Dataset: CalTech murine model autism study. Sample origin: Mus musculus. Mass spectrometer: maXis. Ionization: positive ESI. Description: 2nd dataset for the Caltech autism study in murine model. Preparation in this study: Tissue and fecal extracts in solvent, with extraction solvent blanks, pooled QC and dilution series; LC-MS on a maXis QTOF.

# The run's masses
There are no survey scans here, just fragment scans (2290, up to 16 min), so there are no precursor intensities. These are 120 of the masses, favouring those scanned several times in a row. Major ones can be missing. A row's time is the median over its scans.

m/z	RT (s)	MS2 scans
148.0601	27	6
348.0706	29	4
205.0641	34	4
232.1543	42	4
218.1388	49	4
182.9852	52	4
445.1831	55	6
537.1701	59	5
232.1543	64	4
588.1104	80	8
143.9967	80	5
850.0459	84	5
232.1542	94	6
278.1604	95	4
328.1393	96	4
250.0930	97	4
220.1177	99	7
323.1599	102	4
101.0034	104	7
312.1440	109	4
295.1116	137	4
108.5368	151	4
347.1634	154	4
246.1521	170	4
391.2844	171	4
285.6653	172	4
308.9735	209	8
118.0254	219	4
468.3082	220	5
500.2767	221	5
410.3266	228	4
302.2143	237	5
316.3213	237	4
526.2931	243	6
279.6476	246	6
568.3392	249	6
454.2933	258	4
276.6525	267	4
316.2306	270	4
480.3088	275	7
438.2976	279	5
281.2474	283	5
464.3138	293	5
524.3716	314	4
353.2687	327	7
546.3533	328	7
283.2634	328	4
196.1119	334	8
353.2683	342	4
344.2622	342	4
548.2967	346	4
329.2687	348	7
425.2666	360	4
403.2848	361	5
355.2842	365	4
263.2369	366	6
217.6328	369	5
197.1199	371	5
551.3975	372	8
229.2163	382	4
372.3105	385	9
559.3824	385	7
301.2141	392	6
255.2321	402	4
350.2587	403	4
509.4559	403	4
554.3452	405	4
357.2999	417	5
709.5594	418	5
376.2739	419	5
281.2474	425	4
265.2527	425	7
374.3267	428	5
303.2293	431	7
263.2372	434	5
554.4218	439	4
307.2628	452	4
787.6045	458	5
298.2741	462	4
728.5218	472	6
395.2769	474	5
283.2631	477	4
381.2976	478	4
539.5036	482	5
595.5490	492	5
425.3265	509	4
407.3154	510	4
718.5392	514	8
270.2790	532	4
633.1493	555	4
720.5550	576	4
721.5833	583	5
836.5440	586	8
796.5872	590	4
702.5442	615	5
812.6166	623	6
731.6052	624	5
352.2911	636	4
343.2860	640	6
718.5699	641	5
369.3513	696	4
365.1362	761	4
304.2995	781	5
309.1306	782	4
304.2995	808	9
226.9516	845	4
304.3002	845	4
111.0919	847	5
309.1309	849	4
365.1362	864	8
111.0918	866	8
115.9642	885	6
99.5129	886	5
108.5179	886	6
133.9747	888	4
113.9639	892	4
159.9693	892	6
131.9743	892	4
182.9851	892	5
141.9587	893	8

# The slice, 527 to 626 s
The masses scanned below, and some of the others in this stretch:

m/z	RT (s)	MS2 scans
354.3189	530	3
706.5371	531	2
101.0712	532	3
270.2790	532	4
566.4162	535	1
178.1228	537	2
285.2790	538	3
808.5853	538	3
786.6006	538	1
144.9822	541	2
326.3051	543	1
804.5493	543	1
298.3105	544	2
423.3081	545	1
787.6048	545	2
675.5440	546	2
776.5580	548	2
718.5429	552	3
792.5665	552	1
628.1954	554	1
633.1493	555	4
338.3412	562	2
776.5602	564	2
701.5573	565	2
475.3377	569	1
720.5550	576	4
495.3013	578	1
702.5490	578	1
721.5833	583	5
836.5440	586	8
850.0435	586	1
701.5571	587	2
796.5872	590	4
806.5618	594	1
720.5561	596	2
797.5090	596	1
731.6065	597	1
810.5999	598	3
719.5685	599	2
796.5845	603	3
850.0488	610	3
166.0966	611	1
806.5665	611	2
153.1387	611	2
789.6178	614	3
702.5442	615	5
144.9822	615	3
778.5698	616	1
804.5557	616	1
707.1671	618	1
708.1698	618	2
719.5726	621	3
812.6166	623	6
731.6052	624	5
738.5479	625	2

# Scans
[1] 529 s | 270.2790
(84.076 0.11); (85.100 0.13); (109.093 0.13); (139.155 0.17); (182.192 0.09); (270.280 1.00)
Best ion formula, uncertain: C17H36NO+.

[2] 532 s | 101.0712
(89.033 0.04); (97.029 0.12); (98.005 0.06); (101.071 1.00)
Best ion formula, uncertain: C4H9N2O+. A better scan would help confirm this.

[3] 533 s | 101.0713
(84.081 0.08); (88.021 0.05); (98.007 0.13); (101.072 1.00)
Composition C4H9N2O+; not identified further. A better scan would help confirm this.

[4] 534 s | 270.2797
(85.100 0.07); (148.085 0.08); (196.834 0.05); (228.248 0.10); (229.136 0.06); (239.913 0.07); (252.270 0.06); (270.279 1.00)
Best ion formula, uncertain: C17H36NO+. A better scan would help confirm this.

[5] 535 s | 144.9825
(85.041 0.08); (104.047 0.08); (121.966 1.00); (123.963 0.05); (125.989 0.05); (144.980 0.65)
Reads as inorganic or metal-containing ion. Confidence 0.80.

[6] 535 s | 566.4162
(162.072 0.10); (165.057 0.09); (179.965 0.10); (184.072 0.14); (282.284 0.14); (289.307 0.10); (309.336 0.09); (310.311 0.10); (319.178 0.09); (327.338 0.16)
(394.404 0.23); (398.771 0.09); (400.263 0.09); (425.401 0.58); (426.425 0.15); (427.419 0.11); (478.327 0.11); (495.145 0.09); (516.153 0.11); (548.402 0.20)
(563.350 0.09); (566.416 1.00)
Best ion formula, uncertain: C29H61NO7P+. A better scan would help confirm this.

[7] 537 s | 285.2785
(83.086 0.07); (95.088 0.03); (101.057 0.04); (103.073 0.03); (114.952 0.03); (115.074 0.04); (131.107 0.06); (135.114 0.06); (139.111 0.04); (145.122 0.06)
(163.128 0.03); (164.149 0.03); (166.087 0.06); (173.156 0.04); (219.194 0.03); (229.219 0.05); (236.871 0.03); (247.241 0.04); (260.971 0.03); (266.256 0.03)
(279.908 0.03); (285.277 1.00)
Fragments with one fitting formula: 131.107 C7H15O2+, 83.086 C6H11+. No formula scored well. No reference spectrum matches.

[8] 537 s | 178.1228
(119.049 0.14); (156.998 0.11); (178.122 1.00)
Composition C11H16NO+; not identified further. A better scan would help confirm this. Confidence 0.95.
Peaks:
119.049 C8H7O+
178.122 C11H16NO+ (precursor)

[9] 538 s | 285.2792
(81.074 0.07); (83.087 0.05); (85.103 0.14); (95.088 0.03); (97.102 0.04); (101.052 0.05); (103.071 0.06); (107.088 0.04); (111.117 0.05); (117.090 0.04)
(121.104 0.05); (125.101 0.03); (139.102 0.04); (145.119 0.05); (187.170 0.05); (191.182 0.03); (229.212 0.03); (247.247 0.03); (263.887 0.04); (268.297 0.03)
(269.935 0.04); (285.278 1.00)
Best ion formula, uncertain: C18H37O2+.

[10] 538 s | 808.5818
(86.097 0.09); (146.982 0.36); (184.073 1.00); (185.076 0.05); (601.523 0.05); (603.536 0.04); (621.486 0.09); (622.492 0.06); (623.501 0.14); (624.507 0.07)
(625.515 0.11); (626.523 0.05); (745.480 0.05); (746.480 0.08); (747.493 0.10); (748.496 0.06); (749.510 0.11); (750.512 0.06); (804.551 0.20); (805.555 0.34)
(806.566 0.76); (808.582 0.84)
Best ion formula, uncertain: C44H84NNaO8P+. Confidence 0.64. Likely class: Glycerophospholipids.
Peaks:
86.097 C5H12N+
146.982 C2H5NaO4P+
603.536 C39H71O4+
621.486 C34H70O7P+
622.492 C35H70NNaO4P+
749.510 C41H75NaO8P+
808.582 C44H84NNaO8P+ (precursor)

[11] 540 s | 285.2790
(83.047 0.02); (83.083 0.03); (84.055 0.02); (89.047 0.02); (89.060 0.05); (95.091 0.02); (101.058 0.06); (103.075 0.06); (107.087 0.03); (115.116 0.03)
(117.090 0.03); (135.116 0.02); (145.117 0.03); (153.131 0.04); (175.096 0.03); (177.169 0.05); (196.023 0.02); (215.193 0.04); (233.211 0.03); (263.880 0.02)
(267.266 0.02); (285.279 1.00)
Composition C18H37O2+; not identified further.

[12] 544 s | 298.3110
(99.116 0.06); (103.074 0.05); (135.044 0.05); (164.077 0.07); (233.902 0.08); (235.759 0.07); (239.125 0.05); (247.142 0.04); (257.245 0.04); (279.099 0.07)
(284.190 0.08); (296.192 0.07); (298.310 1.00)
Best ion formula, uncertain: C19H40NO+. A better scan would help confirm this.

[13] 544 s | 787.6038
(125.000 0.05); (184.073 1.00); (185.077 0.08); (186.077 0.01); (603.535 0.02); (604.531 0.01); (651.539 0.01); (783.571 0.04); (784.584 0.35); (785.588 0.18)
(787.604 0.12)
Composition C44H85NO8P+; not identified further. Confidence 0.94. Likely class: Glycerophospholipids. The selected precursor is its M+1 isotope peak.

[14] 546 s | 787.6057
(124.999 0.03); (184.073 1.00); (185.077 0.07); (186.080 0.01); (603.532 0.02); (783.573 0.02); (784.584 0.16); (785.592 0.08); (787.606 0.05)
Best ion formula, uncertain: C44H85NO8P+. The selected precursor is its M+1 isotope peak. Confidence 0.80.

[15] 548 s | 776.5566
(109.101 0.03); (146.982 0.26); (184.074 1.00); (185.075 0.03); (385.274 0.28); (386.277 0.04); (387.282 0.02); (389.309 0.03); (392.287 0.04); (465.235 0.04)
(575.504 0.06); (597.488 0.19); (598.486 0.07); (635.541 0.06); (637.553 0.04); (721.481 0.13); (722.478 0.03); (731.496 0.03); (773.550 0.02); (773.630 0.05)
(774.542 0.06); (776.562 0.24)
Best ion formula, uncertain: C45H79NO7P+. Confidence 0.63.
Peaks:
184.074 C5H15NO4P+
385.274 C25H37O3+
575.504 C37H67O4+
598.486 C38H64NO4+
635.541 C43H71O3+
776.562 C45H79NO7P+ (precursor)

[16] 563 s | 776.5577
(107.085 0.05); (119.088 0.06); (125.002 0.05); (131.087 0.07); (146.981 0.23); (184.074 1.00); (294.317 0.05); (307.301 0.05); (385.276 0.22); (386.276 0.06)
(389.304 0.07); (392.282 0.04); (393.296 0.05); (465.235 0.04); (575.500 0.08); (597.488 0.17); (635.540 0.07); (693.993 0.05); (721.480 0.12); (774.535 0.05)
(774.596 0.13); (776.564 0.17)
Best ion formula, uncertain: C45H79NO7P+. Confidence 0.63. Likely class: Glycerophospholipids.
Peaks:
184.074 C5H15NO4P+
294.317 C20H40N+
307.301 C21H39O+
385.276 C25H37O3+
389.304 C25H41O3+
392.282 C23H38NO4+
635.540 C43H71O3+
776.564 C45H79NO7P+ (precursor)

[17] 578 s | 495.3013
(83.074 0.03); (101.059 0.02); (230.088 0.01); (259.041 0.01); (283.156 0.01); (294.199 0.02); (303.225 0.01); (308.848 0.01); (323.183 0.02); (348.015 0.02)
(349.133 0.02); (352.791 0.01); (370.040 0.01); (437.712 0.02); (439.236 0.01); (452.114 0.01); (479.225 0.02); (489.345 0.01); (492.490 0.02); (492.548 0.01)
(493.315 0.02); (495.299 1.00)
Best ion formula, uncertain: C29H45NaO3P+. This ion alone may not settle the call.

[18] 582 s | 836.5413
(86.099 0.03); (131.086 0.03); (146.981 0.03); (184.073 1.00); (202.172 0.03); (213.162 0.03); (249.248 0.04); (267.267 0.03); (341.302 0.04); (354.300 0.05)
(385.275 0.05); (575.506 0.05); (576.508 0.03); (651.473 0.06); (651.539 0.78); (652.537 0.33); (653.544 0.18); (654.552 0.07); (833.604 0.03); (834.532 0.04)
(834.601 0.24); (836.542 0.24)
C46H79NO10P+; most likely C46H78NO10P as [M+H]+. No structure assigned.

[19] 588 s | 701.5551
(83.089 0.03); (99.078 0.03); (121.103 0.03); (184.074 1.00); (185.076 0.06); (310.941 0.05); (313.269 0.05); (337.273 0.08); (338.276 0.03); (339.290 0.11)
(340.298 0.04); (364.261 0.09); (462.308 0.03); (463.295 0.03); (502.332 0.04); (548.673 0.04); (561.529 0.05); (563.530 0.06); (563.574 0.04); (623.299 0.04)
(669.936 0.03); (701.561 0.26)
C39H78N2O6P+; most likely C39H77N2O6P as [M+H]+. No structure assigned. Confidence 0.87.
Peaks:
184.074 C5H15NO4P+
337.273 C21H37O3+
339.290 C21H39O3+
364.261 C18H39NO4P+
502.332 C26H49NO6P+
701.561 C39H78N2O6P+ (precursor)

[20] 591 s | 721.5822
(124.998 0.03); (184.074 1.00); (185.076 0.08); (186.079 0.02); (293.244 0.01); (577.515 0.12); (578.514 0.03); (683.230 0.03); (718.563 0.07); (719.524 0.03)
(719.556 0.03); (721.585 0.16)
C39H82N2O7P+; most likely C39H81N2O7P as [M+H]+. No structure assigned. A better scan would help confirm this. Confidence 0.76.
Peaks:
184.074 C5H15NO4P+
721.585 C39H82N2O7P+ (precursor)

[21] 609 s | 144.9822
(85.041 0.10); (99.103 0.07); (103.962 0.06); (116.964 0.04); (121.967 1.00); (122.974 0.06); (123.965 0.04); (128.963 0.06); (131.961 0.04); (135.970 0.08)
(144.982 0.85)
Reads as inorganic or metal-containing ion. Confidence 0.80.

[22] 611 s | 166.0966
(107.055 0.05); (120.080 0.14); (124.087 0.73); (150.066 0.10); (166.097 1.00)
Best ion formula, uncertain: C8H12N3O+. A better scan would help confirm this. Confidence 0.71.
Peaks:
124.087 C6H10N3+
150.066 C7H8N3O+
166.097 C8H12N3O+ (precursor)

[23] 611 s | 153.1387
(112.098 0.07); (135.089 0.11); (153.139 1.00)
Best ion formula, uncertain: C9H17N2+. A better scan would help confirm this.

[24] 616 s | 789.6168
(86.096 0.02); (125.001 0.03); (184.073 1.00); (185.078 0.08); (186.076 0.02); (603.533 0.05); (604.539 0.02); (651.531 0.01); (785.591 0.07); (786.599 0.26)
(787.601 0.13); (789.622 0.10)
A weak lead: PC 36:1, C44H86NO8P, [M+H]+. The selected precursor is its M+1 isotope peak. Confidence 0.60.

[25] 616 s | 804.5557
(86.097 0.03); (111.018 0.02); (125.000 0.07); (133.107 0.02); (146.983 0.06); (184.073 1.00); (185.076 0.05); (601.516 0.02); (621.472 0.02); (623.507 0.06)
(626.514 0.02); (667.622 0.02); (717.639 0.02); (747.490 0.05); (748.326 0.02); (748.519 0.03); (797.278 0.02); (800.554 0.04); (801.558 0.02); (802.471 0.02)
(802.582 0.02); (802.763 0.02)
C46H79NO8P+; most likely C46H78NO8P as [M+H]+. No structure assigned. Confidence 0.92. Likely class: Glycerophospholipids. A better scan would help confirm this.
Peaks:
125.000 C2H6O4P+
184.073 C5H15NO4P+

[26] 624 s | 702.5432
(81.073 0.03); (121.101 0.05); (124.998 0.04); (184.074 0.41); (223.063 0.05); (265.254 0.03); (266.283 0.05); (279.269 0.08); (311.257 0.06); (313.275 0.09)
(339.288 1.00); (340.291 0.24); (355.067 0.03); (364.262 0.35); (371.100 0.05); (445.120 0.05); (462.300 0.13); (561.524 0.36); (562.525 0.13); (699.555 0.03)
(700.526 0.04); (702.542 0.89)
Composition C39H77NO7P+; not identified further. Confidence 1.00. Likely class: Glycerophospholipids.
Peaks:
121.101 C9H13+
184.074 C5H15NO4P+
279.269 C19H35O+
311.257 C19H35O3+
313.275 C19H37O3+
364.262 C18H39NO4P+
462.300 C23H45NO6P+
561.524 C37H69O3+
702.542 C39H77NO7P+ (precursor)

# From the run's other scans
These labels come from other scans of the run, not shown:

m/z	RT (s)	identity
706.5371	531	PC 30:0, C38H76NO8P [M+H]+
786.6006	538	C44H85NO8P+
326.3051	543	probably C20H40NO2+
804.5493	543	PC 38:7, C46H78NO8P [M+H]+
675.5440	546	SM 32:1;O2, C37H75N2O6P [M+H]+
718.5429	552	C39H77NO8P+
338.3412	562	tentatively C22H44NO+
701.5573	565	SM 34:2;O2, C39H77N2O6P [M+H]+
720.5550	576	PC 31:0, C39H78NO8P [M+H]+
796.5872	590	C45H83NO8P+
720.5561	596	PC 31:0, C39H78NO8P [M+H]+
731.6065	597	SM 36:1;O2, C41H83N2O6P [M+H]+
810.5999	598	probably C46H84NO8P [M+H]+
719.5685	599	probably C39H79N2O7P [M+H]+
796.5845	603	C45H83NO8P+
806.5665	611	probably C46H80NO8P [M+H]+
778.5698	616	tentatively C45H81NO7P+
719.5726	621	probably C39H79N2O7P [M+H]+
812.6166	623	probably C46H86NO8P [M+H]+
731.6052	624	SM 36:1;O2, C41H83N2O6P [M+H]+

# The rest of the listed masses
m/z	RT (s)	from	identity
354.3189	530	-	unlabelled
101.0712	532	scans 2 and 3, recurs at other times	tentatively C4H9N2O+ (perhaps background, or a peak's tail)
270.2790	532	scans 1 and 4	tentatively C17H36NO+
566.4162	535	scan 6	tentatively C29H61NO7P+
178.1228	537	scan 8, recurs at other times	probably C11H16NO+ (perhaps background, or a peak's tail)
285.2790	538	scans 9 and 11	tentatively C18H37O2+
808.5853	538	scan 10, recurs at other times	tentatively C44H84NNaO8P+ (perhaps background, or a peak's tail)
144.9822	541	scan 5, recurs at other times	probably an inorganic or metal-containing ion (perhaps background, or a peak's tail)
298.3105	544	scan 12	tentatively C19H40NO+
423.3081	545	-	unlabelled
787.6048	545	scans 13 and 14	perhaps an isotope peak of C44H85NO8P+
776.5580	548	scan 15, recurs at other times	tentatively C45H79NO7P+ (perhaps background, or a peak's tail)
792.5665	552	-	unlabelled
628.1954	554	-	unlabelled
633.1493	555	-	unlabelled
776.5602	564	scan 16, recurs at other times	tentatively C45H79NO7P+ (perhaps background, or a peak's tail)
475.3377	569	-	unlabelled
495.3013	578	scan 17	tentatively C29H45NaO3P+
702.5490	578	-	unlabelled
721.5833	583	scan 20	probably C39H81N2O7P [M+H]+
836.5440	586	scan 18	probably C46H78NO10P [M+H]+
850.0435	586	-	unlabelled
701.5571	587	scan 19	probably C39H77N2O6P [M+H]+
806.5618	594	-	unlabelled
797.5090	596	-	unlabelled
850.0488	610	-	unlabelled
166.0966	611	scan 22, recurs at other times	tentatively C8H12N3O+ (perhaps background, or a peak's tail)
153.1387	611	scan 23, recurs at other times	tentatively C9H17N2+ (perhaps background, or a peak's tail)
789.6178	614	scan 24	perhaps an isotope peak of C44H87NO8P+
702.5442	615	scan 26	C39H77NO7P+
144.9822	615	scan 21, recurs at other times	probably an inorganic or metal-containing ion (perhaps background, or a peak's tail)
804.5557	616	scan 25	probably C46H78NO8P [M+H]+
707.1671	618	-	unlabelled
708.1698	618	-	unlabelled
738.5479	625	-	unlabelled